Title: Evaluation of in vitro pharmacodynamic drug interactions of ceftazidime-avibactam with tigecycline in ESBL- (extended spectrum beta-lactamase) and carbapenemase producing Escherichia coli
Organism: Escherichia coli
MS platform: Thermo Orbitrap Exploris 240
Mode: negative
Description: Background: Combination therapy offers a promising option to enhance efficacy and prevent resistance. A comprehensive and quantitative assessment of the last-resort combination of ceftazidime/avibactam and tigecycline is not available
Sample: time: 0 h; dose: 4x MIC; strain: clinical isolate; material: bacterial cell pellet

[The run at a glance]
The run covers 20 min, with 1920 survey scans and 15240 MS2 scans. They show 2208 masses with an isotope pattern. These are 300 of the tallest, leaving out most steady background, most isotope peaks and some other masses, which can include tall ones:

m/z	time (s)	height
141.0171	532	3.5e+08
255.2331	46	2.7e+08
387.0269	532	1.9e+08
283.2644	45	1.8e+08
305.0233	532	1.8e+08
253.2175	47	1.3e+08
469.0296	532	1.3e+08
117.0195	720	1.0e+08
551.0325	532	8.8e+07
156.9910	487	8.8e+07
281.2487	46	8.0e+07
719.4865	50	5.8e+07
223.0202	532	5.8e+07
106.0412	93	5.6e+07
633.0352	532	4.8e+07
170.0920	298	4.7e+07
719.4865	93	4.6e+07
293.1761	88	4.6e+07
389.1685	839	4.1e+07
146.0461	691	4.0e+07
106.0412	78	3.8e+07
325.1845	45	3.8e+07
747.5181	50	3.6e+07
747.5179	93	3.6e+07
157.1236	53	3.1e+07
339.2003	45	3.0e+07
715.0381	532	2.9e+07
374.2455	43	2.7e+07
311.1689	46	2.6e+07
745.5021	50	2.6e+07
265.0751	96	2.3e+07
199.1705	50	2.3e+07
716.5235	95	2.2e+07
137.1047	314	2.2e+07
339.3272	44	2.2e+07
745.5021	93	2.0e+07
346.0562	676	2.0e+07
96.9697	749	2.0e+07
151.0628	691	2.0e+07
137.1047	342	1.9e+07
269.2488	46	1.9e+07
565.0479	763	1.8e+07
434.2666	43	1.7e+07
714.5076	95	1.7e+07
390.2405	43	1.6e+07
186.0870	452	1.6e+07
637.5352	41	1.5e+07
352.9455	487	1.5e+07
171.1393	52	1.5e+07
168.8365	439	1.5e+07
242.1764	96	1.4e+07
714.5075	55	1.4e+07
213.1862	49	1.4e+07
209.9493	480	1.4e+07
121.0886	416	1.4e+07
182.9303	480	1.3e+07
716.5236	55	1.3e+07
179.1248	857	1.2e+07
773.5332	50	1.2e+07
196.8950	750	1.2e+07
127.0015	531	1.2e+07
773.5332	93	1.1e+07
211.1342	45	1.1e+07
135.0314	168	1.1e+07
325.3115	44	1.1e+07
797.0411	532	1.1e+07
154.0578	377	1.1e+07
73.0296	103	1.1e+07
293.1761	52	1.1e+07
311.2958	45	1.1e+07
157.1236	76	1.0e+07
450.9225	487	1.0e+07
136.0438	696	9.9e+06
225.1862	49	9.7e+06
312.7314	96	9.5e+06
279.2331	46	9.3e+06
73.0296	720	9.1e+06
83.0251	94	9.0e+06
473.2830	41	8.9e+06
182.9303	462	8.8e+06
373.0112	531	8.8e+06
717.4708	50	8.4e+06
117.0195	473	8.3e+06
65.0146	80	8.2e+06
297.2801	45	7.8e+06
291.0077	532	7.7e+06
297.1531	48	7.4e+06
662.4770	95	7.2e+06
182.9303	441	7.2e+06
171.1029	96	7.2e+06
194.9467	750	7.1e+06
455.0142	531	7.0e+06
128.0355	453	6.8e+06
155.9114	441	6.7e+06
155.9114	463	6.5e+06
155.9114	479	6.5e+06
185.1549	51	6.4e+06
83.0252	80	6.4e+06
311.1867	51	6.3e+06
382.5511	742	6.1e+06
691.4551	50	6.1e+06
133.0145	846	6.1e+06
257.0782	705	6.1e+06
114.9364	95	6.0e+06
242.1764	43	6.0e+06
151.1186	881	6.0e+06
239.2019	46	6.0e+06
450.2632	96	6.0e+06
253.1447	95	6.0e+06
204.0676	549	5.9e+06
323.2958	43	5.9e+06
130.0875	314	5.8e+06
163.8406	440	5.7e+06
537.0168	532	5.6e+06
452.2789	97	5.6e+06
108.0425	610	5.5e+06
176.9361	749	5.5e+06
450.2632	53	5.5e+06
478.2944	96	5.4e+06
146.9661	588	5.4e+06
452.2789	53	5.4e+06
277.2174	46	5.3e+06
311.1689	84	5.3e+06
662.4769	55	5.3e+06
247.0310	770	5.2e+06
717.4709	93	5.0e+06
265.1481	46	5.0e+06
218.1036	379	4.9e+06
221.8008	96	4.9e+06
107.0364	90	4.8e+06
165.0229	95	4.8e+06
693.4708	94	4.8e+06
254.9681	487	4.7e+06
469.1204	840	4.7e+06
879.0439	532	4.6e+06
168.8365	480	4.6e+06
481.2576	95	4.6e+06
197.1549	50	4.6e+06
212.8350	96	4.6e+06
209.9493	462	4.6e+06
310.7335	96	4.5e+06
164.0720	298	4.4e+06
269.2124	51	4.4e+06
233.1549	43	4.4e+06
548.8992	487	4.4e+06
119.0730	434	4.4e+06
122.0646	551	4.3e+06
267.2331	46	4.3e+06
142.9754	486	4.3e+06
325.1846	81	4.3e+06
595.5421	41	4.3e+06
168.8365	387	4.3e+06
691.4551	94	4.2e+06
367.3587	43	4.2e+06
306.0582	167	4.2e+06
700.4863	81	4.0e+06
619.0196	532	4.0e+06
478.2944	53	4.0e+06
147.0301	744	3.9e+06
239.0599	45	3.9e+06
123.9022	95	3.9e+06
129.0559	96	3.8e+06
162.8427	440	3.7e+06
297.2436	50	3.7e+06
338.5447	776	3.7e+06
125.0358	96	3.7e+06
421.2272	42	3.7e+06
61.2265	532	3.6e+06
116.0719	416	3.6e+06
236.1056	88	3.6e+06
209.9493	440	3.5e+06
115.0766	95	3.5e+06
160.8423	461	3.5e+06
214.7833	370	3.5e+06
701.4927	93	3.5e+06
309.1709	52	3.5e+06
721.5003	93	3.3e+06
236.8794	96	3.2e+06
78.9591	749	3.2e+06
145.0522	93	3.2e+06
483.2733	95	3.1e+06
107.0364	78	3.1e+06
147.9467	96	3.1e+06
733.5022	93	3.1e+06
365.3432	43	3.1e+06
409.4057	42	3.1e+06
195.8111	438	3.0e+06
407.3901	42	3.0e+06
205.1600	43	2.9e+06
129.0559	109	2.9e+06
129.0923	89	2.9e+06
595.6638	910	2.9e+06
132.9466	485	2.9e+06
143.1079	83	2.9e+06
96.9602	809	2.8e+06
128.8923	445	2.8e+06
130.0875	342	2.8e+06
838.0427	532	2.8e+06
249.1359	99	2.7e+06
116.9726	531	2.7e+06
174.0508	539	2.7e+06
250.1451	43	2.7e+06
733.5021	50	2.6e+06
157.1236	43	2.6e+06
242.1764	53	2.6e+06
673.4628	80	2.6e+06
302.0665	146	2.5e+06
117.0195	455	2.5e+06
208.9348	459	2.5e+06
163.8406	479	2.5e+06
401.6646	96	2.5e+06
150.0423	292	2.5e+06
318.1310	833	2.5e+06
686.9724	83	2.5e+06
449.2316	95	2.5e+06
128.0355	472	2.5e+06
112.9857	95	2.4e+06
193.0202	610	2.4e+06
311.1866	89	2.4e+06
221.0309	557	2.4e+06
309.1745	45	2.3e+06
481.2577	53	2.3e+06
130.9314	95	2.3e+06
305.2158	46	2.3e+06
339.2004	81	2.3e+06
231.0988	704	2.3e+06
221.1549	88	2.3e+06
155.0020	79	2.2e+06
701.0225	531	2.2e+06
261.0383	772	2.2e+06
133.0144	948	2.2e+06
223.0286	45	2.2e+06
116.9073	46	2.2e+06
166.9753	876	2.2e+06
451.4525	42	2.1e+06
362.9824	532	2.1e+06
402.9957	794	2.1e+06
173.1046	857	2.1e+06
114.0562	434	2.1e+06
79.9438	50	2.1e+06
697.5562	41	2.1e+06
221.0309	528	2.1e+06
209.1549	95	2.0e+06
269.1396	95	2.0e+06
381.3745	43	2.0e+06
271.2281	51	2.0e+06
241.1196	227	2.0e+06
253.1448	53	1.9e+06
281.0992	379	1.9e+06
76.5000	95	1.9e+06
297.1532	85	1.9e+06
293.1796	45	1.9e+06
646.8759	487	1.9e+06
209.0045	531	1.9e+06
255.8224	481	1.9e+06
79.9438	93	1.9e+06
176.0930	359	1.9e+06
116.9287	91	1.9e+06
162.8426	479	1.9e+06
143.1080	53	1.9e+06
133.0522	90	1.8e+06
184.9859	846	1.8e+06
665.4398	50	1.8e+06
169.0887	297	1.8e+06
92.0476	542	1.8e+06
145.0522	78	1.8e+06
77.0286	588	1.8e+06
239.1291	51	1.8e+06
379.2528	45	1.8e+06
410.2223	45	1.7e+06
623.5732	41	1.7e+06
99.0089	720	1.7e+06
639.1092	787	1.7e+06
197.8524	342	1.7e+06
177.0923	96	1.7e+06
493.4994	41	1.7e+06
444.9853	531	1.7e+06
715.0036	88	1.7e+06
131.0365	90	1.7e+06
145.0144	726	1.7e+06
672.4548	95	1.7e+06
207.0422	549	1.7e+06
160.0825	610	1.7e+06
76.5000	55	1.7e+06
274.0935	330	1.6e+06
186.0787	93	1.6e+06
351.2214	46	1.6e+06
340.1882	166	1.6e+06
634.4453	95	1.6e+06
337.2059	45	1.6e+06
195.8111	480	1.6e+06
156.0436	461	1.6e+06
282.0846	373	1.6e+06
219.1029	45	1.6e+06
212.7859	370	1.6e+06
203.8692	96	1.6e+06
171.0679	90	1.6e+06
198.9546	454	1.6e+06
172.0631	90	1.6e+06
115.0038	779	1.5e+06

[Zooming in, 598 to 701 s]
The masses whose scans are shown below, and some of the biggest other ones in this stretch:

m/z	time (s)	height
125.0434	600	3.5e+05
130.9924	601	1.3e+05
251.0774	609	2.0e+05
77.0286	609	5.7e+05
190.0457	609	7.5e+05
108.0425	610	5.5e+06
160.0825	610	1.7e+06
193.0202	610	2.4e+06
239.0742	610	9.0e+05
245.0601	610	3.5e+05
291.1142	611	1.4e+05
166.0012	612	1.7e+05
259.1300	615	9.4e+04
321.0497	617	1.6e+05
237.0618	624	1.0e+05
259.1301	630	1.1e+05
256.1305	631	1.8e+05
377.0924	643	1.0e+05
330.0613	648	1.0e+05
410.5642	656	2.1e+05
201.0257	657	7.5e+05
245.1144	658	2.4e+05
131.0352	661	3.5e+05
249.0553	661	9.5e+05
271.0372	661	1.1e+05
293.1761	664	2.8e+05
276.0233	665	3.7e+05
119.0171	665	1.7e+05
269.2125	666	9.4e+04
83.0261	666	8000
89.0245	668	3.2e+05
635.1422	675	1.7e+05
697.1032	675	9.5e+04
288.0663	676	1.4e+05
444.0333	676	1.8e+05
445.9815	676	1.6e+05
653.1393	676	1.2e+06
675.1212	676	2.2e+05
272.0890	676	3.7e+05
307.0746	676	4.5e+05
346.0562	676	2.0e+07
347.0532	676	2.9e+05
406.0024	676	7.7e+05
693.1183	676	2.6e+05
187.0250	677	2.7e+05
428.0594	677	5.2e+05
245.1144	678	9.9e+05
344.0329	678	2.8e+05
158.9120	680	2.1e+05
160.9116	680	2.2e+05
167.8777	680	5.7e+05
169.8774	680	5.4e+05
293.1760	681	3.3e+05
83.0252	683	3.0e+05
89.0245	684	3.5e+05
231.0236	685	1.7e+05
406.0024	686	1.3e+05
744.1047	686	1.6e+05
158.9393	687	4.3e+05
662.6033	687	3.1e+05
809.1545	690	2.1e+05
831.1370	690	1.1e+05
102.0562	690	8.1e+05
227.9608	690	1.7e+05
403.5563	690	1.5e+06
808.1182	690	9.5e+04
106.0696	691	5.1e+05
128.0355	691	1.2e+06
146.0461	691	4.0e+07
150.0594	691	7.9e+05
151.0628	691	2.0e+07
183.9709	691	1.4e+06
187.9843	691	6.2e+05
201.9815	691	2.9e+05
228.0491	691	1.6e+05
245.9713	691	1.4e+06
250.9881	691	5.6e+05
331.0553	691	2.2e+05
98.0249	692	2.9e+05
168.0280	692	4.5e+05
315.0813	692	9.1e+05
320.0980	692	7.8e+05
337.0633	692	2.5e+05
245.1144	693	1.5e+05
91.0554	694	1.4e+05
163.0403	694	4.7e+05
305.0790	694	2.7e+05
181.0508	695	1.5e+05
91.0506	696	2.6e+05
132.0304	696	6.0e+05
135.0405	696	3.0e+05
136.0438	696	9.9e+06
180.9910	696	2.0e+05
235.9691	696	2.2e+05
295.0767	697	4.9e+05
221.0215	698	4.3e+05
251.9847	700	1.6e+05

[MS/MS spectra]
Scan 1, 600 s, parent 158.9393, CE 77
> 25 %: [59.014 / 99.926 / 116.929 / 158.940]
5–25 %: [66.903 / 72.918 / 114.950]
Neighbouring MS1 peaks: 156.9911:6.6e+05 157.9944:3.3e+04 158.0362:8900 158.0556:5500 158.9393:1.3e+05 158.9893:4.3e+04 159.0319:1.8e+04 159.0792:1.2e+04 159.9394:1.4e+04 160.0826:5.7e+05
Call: Likely inorganic or metal-containing ion.

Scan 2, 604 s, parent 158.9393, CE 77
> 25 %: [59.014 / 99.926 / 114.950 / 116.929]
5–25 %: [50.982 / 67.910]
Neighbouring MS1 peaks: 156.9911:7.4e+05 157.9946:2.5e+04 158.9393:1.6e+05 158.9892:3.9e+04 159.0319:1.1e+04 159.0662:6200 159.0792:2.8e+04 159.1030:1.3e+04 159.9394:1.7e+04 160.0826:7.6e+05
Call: Likely inorganic or metal-containing ion.

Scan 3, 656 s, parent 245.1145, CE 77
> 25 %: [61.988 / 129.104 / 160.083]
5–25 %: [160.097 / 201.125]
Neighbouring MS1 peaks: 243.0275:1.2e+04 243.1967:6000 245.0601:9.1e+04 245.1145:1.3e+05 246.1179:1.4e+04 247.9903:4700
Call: Composition C10H17N2O5-; not identified further. Likely class: Carboxylic acids and derivatives.
Peak assignments:
- 201.125 = C9H17N2O3- loss of CO2
- 160.097 = C7H14NO3- loss of C3H3NO2
- 129.104 = C6H13N2O- loss of C4H4O4

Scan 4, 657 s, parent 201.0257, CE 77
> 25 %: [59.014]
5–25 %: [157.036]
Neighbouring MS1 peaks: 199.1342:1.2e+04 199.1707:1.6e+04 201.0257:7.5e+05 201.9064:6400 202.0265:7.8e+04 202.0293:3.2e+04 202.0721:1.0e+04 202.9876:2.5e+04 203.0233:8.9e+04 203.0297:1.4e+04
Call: Tentative formulas, best first: C5H13O4S2- 0.17.

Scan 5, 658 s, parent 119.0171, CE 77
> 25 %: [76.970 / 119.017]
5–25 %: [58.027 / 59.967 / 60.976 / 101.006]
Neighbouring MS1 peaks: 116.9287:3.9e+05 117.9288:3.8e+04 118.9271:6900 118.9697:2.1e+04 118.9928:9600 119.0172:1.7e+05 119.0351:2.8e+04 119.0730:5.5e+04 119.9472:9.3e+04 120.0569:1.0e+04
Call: Best ion formula, uncertain: C4H7O2S-. Likely class: Sulfonyls.
Peak assignments:
- 119.017 = precursor
- 101.006 = C4H5OS- loss of H2O
- 76.970 = CHO2S- loss of C3H6
- 60.976 = CHOS- loss of C3H6O

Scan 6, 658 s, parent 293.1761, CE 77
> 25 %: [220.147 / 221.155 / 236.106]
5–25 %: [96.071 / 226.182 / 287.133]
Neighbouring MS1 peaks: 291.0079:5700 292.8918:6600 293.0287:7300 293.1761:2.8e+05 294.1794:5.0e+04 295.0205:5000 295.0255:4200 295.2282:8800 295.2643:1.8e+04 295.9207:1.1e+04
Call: Precursor ion composition C17H25O4-; no structure assigned.
Peak assignments:
- 236.106 = C13H16O4-•
- 221.155 = C14H21O2- loss of C3H4O2
- 220.147 = C14H20O2-•

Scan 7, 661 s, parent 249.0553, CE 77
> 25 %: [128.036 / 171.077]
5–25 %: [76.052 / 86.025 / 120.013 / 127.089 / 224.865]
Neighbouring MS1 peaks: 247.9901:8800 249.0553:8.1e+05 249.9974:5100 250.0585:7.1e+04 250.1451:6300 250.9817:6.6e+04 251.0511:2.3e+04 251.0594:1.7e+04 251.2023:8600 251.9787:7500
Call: gamma-Glutamylcysteine, C8H14N2O5S, [M-H]-, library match (level 2). SMILES NC(CCC(O)=NC(CS)C(=O)O)C(=O)O. Belongs to Carboxylic acids and derivatives.
Peak assignments:
- 171.077 = C7H11N2O3- loss of CH2O2S
- 128.036 = C5H6NO3- loss of C3H7NO2S
- 127.089 = C6H11N2O- loss of C2H2O4S
- 120.013 = C3H6NO2S- loss of C5H7NO3
- 86.025 = C3H4NO2- loss of C5H9NO3S

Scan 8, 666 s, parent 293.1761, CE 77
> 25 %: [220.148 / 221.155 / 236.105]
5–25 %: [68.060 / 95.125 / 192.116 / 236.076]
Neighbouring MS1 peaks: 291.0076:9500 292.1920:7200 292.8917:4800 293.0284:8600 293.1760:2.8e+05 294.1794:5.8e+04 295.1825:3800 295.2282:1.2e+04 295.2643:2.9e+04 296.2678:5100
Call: Formula only (level 4): ion C17H25O4-; adduct uncertain.
Peak assignments:
- 236.105 = C13H16O4-•
- 221.155 = C14H21O2- loss of C3H4O2
- 220.148 = C14H20O2-•

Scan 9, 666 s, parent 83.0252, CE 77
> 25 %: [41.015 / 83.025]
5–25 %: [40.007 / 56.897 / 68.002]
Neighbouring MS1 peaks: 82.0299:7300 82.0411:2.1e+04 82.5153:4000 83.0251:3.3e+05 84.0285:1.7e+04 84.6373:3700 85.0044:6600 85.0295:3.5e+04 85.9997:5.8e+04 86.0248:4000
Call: Ion C3H3N2O-, likely [M-H]- of C3H4N2O; structure open.
Ranked candidates for C3H4N2O [M-H]-:
- N-cyanoacetamide, CC(=O)NC#N 43%
- none of these 57%
Peak assignments:
- 83.025 = precursor
- 68.002 = C2N2O-•

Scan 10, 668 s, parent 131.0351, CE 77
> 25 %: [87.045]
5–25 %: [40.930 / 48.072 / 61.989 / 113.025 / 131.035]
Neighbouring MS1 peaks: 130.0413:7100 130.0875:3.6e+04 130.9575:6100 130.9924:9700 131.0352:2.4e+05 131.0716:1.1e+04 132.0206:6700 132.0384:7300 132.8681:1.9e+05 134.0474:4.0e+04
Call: Composition C5H7O4-; not identified further. Likely class: Fatty Acyls.
Peak assignments:
- 131.035 = precursor
- 113.025 = C5H5O3- loss of H2O
- 87.045 = C4H7O2- loss of CO2

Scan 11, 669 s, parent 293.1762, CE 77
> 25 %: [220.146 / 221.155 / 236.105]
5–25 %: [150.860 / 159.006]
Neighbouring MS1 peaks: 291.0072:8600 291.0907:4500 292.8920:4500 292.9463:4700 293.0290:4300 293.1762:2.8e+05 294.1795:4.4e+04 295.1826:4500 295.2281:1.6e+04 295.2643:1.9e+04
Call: Ion C17H25O4-, likely [M-H]- of C17H26O4; structure open.
Ranked candidates for C17H26O4 [M-H]-:
- CC(C)(C)C1=CC(O)(CCC(=O)O)C=C(C(C)(C)C)C1=O 36%
- CCOC(=O)C1=CC(O)(C(C)(C)C)C(=O)C(C(C)(C)C)=C1 4%
- (3,5-ditert-butyl-4-hydroxyphenyl) 3-hydroxypropanoate, CC(C)(C)c1cc(OC(=O)CCO)cc(C(C)(C)C)c1O 4%
- none of these 56%
Peak assignments:
- 236.105 = C13H16O4-•
- 221.155 = C14H21O2- loss of C3H4O2
- 220.146 = C14H20O2-•

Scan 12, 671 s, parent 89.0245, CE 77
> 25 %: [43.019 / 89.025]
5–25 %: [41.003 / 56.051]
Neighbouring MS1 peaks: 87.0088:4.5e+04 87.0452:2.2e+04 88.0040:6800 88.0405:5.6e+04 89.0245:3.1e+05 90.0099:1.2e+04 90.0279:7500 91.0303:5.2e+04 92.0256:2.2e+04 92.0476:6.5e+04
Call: Composition C3H5O3-; not identified further.
Peak assignments:
- 89.025 = precursor
- 43.019 = C2H3O- loss of CH2O2
- 41.003 = C2HO- loss of CH4O2

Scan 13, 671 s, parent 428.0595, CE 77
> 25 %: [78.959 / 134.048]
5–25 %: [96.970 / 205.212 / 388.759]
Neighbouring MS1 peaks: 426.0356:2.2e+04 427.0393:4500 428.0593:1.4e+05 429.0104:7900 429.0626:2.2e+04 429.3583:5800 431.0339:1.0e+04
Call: Likely inorganic or metal-containing ion.

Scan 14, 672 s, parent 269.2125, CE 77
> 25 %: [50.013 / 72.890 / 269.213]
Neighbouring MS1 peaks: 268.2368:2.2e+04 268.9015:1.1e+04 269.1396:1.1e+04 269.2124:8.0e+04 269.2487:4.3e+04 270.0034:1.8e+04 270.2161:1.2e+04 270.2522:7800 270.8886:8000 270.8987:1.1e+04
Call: Best ion formula, uncertain: C16H29O3-. This scan alone may not settle the call.

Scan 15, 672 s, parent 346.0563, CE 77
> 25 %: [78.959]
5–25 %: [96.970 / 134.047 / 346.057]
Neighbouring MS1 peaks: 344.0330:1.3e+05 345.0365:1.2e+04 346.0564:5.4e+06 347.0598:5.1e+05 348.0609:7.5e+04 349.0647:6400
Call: [M-H]- of adenosine 5'-monophosphate (C10H14N5O7P); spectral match. Nc1ncnc2c1ncn2C1OC(COP(=O)(O)O)C(O)C1O Ambiguous: 3'-AMP (Nc1ncnc2c1ncn2C1OC(CO)C(OP(=O)(O)O)C1O) fits too. Class: Nucleosides, nucleotides, and analogues / Purine nucleotides.
Peak assignments:
- 346.057 = precursor
- 134.047 = C5H4N5-
- 96.970 = H2O4P-
- 78.959 = O3P-

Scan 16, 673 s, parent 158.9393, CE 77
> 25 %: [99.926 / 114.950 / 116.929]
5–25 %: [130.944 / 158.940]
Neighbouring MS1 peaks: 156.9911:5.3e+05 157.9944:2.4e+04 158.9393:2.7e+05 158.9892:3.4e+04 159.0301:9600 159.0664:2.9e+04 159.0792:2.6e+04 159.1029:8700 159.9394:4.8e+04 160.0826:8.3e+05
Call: Likely metal adduct ion.

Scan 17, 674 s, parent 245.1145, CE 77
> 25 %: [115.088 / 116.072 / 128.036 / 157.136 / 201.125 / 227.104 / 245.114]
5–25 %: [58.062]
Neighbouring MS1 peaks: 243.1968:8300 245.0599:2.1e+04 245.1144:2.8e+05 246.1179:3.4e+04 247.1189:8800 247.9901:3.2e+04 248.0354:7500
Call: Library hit: Val-Glu; C10H18N2O5; [M-H]-; CC(C)C(N)C(=O)NC(CCC(=O)O)C(=O)O.
Peak assignments:
- 245.114 = precursor
- 227.104 = C10H15N2O4- loss of H2O
- 201.125 = C9H17N2O3- loss of CO2
- 157.136 = C8H17N2O- loss of C2O4
- 128.036 = C5H6NO3- loss of C5H11NO2
- 116.072 = C5H10NO2- loss of C5H7NO3
- 115.088 = C5H11N2O- loss of C5H6O4

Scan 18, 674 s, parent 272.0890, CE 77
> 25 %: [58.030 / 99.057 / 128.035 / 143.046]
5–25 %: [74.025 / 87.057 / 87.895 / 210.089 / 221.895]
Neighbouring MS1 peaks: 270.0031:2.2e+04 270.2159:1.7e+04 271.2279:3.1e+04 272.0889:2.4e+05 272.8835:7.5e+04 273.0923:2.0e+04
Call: Composition C10H14N3O6-; not identified further. Likely class: Carboxylic acids and derivatives.
Peak assignments:
- 210.089 = C9H12N3O3- loss of CH2O3
- 143.046 = C5H7N2O3- loss of C5H7NO3
- 128.035 = C5H6NO3- loss of C5H8N2O3
- 99.057 = C4H7N2O- loss of C6H7NO5
- 87.057 = C3H7N2O- loss of C7H7NO5
- 74.025 = C2H4NO2- loss of C8H10N2O4
- 58.030 = C2H4NO-

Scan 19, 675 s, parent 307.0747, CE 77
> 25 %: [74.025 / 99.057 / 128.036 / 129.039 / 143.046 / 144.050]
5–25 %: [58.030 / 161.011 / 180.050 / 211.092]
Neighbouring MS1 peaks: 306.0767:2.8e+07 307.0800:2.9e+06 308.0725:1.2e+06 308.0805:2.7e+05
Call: Unassigned. The spectrum may be mixed.

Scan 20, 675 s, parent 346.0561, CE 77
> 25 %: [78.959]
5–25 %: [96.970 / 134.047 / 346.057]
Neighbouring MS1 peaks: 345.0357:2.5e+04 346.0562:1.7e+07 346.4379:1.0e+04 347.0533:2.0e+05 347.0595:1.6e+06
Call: Neutral formula C10H14N5O7P ([M-H]-); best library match adenosine 5'-monophosphate, SMILES Nc1ncnc2c1ncn2C1OC(COP(=O)(O)O)C(O)C1O. The spectrum does not separate it from 3'-AMP (Nc1ncnc2c1ncn2C1OC(CO)C(OP(=O)(O)O)C1O). (Nucleosides, nucleotides, and analogues / Purine nucleotides).
Peak assignments:
- 346.057 = precursor
- 134.047 = C5H4N5-
- 96.970 = H2O4P-
- 78.959 = O3P-

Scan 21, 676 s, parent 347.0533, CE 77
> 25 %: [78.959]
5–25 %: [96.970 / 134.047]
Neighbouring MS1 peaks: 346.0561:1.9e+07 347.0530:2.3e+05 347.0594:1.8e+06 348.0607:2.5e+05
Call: Likely inorganic or metal-containing ion. The spectrum may be mixed.

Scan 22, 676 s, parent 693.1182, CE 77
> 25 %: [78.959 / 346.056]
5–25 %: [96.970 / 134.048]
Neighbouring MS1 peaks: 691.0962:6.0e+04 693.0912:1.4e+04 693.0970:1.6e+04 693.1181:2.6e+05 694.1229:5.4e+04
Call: Comes out with scan 15, and together they fit one molecule, C10H14N5O7P, as [M-H]- there and [2M-H]- here. So this ion is probably C20H27N10O14P2-.
Peak assignments:
- 134.048 = C5H4N5-
- 96.970 = H2O4P-
- 78.959 = O3P-

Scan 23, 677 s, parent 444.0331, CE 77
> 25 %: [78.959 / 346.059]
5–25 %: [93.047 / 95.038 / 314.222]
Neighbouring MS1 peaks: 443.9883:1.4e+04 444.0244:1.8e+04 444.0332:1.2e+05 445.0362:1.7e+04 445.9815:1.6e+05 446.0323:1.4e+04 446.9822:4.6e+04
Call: Best ion formula, uncertain: C10H16N5O11P2-.
Ranked candidates:
- N=c1nc(O)c2c([nH]1)N(C1OC(COP(=O)(O)OP(=O)(O)O)C(O)C1O)CN2 as [M-H]- (in silico) 12%
- NC1N=C2C(=NCN2C2OC(COP(=O)(O)OP(=O)(O)O)C(O)C2O)C(=O)N1 as [M-H]- 9%
- N=C1Nc2c(ncn2C2OC(COP(=O)(O)OP(=O)(O)O)C(O)C2O)C(O)N1 as [M-H]- 4%
- Nc1nc2c(ncn2COCCOP(=O)(O)OP(=O)(O)O)c(=O)[nH]1 as [M+CH3COO]- 4%
- none of these 71%
Peak assignments:
- 78.959 = O3P-

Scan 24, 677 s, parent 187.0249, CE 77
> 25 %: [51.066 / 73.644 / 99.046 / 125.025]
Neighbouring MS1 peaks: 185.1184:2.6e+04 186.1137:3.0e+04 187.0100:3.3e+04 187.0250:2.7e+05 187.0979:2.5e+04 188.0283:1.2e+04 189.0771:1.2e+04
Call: Composition C7H7O6-; not identified further.
Peak assignments:
- 125.025 = C6H5O3- loss of CH2O3
- 99.046 = C5H7O2- loss of C2O4

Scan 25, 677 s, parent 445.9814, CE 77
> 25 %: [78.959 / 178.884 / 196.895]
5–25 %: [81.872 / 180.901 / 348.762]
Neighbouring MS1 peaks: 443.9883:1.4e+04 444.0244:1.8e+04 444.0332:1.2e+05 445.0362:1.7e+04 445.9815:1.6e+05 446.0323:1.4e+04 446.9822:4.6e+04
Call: Likely inorganic or metal-containing ion.

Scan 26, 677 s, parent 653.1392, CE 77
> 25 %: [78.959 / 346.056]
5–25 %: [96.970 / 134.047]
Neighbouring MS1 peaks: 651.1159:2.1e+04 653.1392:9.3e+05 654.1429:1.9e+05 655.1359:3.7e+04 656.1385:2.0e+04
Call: No annotation.

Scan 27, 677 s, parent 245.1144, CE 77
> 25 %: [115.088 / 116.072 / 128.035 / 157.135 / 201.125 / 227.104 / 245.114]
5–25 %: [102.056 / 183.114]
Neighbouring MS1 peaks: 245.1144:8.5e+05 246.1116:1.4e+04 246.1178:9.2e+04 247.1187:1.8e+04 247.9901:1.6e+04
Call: Putatively Val-Glu (C10H18N2O5, [M-H]-): O=C(O)C(CCC(=O)O)NC(=O)C(N)C(C)C. Belongs to Organic acids and derivatives > Carboxylic acids and derivatives.
Peak assignments:
- 245.114 = precursor
- 227.104 = C10H15N2O4- loss of H2O
- 201.125 = C9H17N2O3- loss of CO2
- 183.114 = C9H15N2O2- loss of CH2O3
- 157.135 = C8H17N2O- loss of C2O4
- 128.035 = C5H6NO3- loss of C5H11NO2
- 116.072 = C5H10NO2- loss of C5H7NO3
- 115.088 = C5H11N2O- loss of C5H6O4
- 102.056 = C4H8NO2- loss of C6H9NO3

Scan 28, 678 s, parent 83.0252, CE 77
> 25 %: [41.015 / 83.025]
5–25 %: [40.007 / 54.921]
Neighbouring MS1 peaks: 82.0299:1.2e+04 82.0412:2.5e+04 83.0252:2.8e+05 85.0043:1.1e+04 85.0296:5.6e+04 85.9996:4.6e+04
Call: Composition C3H3N2O-; not identified further.
Ranked candidates for C3H4N2O [M-H]-:
- 1,3-Dihydroimidazol-2-one, O=c1[nH]cc[nH]1 28%
- Cyanoacetamide, N#CCC(N)=O 6%
- 4H-1,3-oxazol-5-imine, N=C1CN=CO1 5%
- none of these 61%

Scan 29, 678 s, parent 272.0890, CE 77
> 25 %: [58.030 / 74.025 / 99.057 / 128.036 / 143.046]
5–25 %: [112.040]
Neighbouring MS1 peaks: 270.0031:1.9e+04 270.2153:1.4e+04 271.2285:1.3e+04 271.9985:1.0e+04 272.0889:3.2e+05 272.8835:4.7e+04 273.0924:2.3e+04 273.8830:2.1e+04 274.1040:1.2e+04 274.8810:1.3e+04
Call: Composition C10H14N3O6-; not identified further. Likely class: Carboxylic acids and derivatives.
Peak assignments:
- 143.046 = C5H7N2O3- loss of C5H7NO3
- 128.036 = C5H6NO3- loss of C5H8N2O3
- 112.040 = C5H6NO2- loss of C5H8N2O4
- 99.057 = C4H7N2O- loss of C6H7NO5
- 74.025 = C2H4NO2- loss of C8H10N2O4
- 58.030 = C2H4NO-

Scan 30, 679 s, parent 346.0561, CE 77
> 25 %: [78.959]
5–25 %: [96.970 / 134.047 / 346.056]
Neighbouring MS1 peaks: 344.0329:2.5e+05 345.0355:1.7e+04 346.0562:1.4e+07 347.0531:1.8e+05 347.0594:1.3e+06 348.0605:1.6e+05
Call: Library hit: adenosine 5'-monophosphate; C10H14N5O7P; [M-H]-; Nc1ncnc2c1ncn2C1OC(COP(=O)(O)O)C(O)C1O. The isomer 3'-AMP (Nc1ncnc2c1ncn2C1OC(CO)C(OP(=O)(O)O)C1O) fits about as well. Class: Purine nucleotides.
Peak assignments:
- 346.056 = precursor
- 134.047 = C5H4N5-
- 96.970 = H2O4P-
- 78.959 = O3P-

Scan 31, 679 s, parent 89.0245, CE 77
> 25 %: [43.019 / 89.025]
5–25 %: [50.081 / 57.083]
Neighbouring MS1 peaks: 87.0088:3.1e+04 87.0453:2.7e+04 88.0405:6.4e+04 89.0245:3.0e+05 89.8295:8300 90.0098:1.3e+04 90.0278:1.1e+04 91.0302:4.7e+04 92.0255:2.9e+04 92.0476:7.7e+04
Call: Composition C3H5O3-; not identified further.
Peak assignments:
- 89.025 = precursor
- 43.019 = C2H3O- loss of CH2O2

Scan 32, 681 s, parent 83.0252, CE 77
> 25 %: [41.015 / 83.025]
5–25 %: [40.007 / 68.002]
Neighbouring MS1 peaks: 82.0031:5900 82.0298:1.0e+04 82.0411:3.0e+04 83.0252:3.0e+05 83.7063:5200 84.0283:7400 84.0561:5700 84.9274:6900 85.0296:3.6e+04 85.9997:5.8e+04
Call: Ion C3H3N2O-, likely [M-H]- of C3H4N2O; structure open.
Ranked candidates for C3H4N2O [M-H]-:
- N-cyanoacetamide, CC(=O)NC#N 43%
- none of these 57%
Peak assignments:
- 83.025 = precursor
- 68.002 = C2N2O-•

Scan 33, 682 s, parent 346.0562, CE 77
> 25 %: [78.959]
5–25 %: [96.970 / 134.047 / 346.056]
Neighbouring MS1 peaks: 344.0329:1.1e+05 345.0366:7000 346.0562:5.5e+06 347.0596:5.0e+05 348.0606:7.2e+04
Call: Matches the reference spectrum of adenosine 5'-monophosphate. Formula C10H14N5O7P, ion [M-H]-, structure Nc1ncnc2c1ncn2C1OC(COP(=O)(O)O)C(O)C1O. Could also be 3'-AMP (Nc1ncnc2c1ncn2C1OC(CO)C(OP(=O)(O)O)C1O).
Peak assignments:
- 346.056 = precursor
- 134.047 = C5H4N5-
- 96.970 = H2O4P-
- 78.959 = O3P-

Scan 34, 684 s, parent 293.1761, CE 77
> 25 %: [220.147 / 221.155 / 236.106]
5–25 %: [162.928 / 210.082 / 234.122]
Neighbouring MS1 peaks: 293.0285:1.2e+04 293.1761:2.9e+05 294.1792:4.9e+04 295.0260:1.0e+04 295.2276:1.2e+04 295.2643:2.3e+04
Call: Level 4: C17H25O4-.
Peak assignments:
- 236.106 = C13H16O4-•
- 221.155 = C14H21O2- loss of C3H4O2
- 220.147 = C14H20O2-•

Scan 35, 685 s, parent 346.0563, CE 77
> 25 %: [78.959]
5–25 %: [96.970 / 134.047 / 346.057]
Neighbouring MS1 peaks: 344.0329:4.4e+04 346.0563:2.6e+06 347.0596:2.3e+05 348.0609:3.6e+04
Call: C10H14N5O7P, seen as [M-H]-. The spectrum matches adenosine 5'-monophosphate, Nc1ncnc2c1ncn2C1OC(COP(=O)(O)O)C(O)C1O (MSI level 2). The spectrum does not separate it from 3'-AMP (Nc1ncnc2c1ncn2C1OC(CO)C(OP(=O)(O)O)C1O). Belongs to Purine nucleotides.
Peak assignments:
- 346.057 = precursor
- 134.047 = C5H4N5-
- 96.970 = H2O4P-
- 78.959 = O3P-

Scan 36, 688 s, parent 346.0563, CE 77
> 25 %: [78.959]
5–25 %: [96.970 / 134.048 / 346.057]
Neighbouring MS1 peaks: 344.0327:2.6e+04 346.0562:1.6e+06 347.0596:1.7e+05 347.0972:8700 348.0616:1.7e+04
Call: Putatively adenosine 5'-monophosphate (C10H14N5O7P, [M-H]-): Nc1ncnc2c1ncn2C1OC(COP(=O)(O)O)C(O)C1O Could also be 3'-AMP (Nc1ncnc2c1ncn2C1OC(CO)C(OP(=O)(O)O)C1O). Compound class: Nucleosides, nucleotides, and analogues / Purine nucleotides.
Peak assignments:
- 346.057 = precursor
- 134.048 = C5H4N5-
- 96.970 = H2O4P-
- 78.959 = O3P-

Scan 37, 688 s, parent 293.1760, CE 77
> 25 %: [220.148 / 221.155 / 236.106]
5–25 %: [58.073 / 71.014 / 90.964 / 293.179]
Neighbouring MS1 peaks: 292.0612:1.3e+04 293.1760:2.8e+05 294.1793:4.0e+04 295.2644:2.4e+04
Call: Composition C17H25O4-; not identified further.
Peak assignments:
- 293.179 = precursor
- 236.106 = C13H16O4-•
- 221.155 = C14H21O2- loss of C3H4O2
- 220.148 = C14H20O2-•
- 71.014 = C3H3O2-

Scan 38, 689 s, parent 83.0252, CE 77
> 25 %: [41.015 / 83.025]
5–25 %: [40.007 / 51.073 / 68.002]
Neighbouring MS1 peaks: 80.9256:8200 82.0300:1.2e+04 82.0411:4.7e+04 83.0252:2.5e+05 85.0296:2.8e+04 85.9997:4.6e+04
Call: Ion C3H3N2O-, likely [M-H]- of C3H4N2O; structure open.
Ranked candidates for C3H4N2O [M-H]-:
- N-cyanoacetamide, CC(=O)NC#N 43%
- none of these 57%
Peak assignments:
- 83.025 = precursor
- 68.002 = C2N2O-•

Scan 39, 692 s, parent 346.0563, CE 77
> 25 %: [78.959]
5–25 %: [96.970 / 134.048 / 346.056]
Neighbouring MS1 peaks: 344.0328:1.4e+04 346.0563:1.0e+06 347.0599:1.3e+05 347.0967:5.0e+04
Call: adenosine 5'-monophosphate, C10H14N5O7P, [M-H]-, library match (level 2). SMILES Nc1ncnc2c1ncn2C1OC(COP(=O)(O)O)C(O)C1O The spectrum does not separate it from 3'-AMP (Nc1ncnc2c1ncn2C1OC(CO)C(OP(=O)(O)O)C1O).
Peak assignments:
- 346.056 = precursor
- 134.048 = C5H4N5-
- 96.970 = H2O4P-
- 78.959 = O3P-

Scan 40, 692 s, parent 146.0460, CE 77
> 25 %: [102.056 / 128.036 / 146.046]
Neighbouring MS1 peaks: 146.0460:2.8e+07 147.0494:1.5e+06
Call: C5H9NO4, seen as [M-H]-; assigned to glutamic acid, NC(CCC(=O)O)C(=O)O. Likely class: Carboxylic acids and derivatives.
Ranked candidates for C5H9NO4 [M-H]-:
- glutamic acid, NC(CCC(=O)O)C(=O)O 96%
- none of these 4%
Peak assignments:
- 146.046 = precursor
- 128.036 = C5H6NO3- loss of H2O
- 102.056 = C4H8NO2- loss of CO2

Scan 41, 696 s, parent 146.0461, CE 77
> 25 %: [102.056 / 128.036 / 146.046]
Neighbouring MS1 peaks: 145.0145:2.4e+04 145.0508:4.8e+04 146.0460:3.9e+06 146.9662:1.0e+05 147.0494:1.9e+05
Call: C5H9NO4, seen as [M-H]-; assigned to glutamic acid, NC(CCC(=O)O)C(=O)O. Likely class: Carboxylic acids and derivatives.
Ranked candidates for C5H9NO4 [M-H]-:
- glutamic acid, NC(CCC(=O)O)C(=O)O 94%
- none of these 6%
Peak assignments:
- 146.046 = precursor
- 128.036 = C5H6NO3- loss of H2O
- 102.056 = C4H8NO2- loss of CO2

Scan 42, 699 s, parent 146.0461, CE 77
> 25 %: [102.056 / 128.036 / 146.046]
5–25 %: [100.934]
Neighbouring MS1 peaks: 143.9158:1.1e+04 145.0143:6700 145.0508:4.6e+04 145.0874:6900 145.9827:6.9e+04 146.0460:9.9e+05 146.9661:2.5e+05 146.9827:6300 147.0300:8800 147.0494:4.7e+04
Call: C5H9NO4, seen as [M-H]-; assigned to glutamic acid, NC(CCC(=O)O)C(=O)O. Likely class: Carboxylic acids and derivatives.
Ranked candidates for C5H9NO4 [M-H]-:
- glutamic acid, NC(CCC(=O)O)C(=O)O 94%
- none of these 6%
Peak assignments:
- 146.046 = precursor
- 128.036 = C5H6NO3- loss of H2O
- 102.056 = C4H8NO2- loss of CO2

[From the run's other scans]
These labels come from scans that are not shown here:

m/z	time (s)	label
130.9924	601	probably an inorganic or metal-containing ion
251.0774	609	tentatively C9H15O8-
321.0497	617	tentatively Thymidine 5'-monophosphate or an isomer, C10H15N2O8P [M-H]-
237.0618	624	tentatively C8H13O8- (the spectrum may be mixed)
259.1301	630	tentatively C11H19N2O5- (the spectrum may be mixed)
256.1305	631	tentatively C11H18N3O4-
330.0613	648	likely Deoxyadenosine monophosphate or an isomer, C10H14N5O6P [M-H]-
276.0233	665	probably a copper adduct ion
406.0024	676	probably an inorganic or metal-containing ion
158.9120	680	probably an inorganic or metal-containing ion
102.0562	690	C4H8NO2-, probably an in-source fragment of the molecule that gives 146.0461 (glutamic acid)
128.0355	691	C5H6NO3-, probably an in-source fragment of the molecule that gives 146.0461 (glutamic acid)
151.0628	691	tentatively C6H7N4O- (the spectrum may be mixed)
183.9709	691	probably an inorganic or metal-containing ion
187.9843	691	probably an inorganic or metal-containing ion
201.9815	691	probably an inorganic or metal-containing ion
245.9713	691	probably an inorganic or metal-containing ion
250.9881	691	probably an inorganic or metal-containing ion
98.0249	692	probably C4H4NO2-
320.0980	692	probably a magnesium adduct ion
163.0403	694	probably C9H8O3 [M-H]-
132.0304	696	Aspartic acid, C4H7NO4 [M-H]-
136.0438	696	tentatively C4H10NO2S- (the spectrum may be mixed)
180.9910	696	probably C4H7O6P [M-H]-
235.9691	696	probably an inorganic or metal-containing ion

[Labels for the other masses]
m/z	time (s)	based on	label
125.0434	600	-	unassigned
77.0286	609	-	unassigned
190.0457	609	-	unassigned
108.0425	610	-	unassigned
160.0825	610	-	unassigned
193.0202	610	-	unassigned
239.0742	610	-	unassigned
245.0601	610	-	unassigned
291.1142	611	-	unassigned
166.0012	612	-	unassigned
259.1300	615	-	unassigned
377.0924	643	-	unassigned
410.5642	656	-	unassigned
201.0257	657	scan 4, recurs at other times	unassigned (perhaps background, or a peak's tail)
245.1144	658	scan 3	C10H17N2O5-
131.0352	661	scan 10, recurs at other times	C5H7O4- (perhaps background, or a peak's tail)
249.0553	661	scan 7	putatively gamma-Glutamylcysteine, C8H14N2O5S [M-H]-
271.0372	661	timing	probably [M+Na-2H]- of the molecule that gives 249.0553 (putatively gamma-Glutamylcysteine)
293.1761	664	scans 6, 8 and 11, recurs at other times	probably C17H26O4 [M-H]- (perhaps background, or a peak's tail)
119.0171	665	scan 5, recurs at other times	tentatively C4H7O2S- (perhaps background, or a peak's tail)
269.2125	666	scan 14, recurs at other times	tentatively C16H29O3- (perhaps background, or a peak's tail)
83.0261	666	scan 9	probably C3H4N2O [M-H]-
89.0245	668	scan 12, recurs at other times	C3H5O3- (perhaps background, or a peak's tail)
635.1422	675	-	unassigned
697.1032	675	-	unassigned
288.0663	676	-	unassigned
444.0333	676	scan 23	tentatively C10H16N5O11P2-
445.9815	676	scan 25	probably an inorganic or metal-containing ion
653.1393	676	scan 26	unassigned
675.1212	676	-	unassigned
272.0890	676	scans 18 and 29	C10H14N3O6-
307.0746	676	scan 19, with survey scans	probably an isotope peak of 306.0767
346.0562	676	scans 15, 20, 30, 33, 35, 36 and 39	putatively adenosine 5'-monophosphate or an isomer, C10H14N5O7P [M-H]-
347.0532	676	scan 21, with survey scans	probably an isotope peak of 346.0562
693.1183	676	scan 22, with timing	probably [2M-H]- of the molecule that gives 346.0562 (putatively adenosine 5'-monophosphate or an isomer)
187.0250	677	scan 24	C7H7O6-
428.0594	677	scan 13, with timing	probably [M-H+CH3COONa]- of the molecule that gives 346.0562 (putatively adenosine 5'-monophosphate or an isomer)
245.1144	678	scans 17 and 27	putatively Val-Glu, C10H18N2O5 [M-H]-
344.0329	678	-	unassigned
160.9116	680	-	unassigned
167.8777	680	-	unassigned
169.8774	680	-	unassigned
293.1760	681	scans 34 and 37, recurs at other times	C17H25O4- (perhaps background, or a peak's tail)
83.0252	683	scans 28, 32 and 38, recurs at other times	probably C3H4N2O [M-H]- (perhaps background, or a peak's tail)
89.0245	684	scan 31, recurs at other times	C3H5O3- (perhaps background, or a peak's tail)
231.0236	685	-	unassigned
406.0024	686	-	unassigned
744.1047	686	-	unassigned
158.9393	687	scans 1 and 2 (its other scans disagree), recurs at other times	probably an inorganic or metal-containing ion (perhaps background, or a peak's tail)
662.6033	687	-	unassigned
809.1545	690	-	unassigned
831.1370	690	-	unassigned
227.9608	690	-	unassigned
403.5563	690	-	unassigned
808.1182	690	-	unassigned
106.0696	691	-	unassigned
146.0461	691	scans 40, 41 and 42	glutamic acid, C5H9NO4 [M-H]-
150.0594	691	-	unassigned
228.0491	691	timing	probably [M-H+CH3COONa]- of the molecule that gives 146.0461 (glutamic acid)
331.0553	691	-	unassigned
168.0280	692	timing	probably [M+Na-2H]- of the molecule that gives 146.0461 (glutamic acid)
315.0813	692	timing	probably [2M+Na-2H]- of the molecule that gives 146.0461 (glutamic acid)
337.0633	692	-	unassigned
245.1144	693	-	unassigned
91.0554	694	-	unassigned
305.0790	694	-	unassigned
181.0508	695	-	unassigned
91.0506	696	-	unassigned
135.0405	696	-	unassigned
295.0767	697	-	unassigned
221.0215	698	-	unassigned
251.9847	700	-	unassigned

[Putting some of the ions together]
- At 661 s, 2 masses probably come from one molecule, putatively gamma-Glutamylcysteine (C8H14N2O5S): 249.0553 [M-H]- and 271.0372 [M+Na-2H]-.
- At 676 s, 3 masses probably come from one molecule, putatively adenosine 5'-monophosphate or an isomer (C10H14N5O7P): 346.0562 [M-H]-, 428.0594 [M-H+CH3COONa]- and 693.1183 [2M-H]-.
- At 691 s, 6 masses probably come from one molecule, glutamic acid (C5H9NO4): 146.0461 [M-H]-, 168.0280 [M+Na-2H]-, 228.0491 [M-H+CH3COONa]-, 315.0813 [2M+Na-2H]-, 102.0562 fragment and 128.0355 fragment.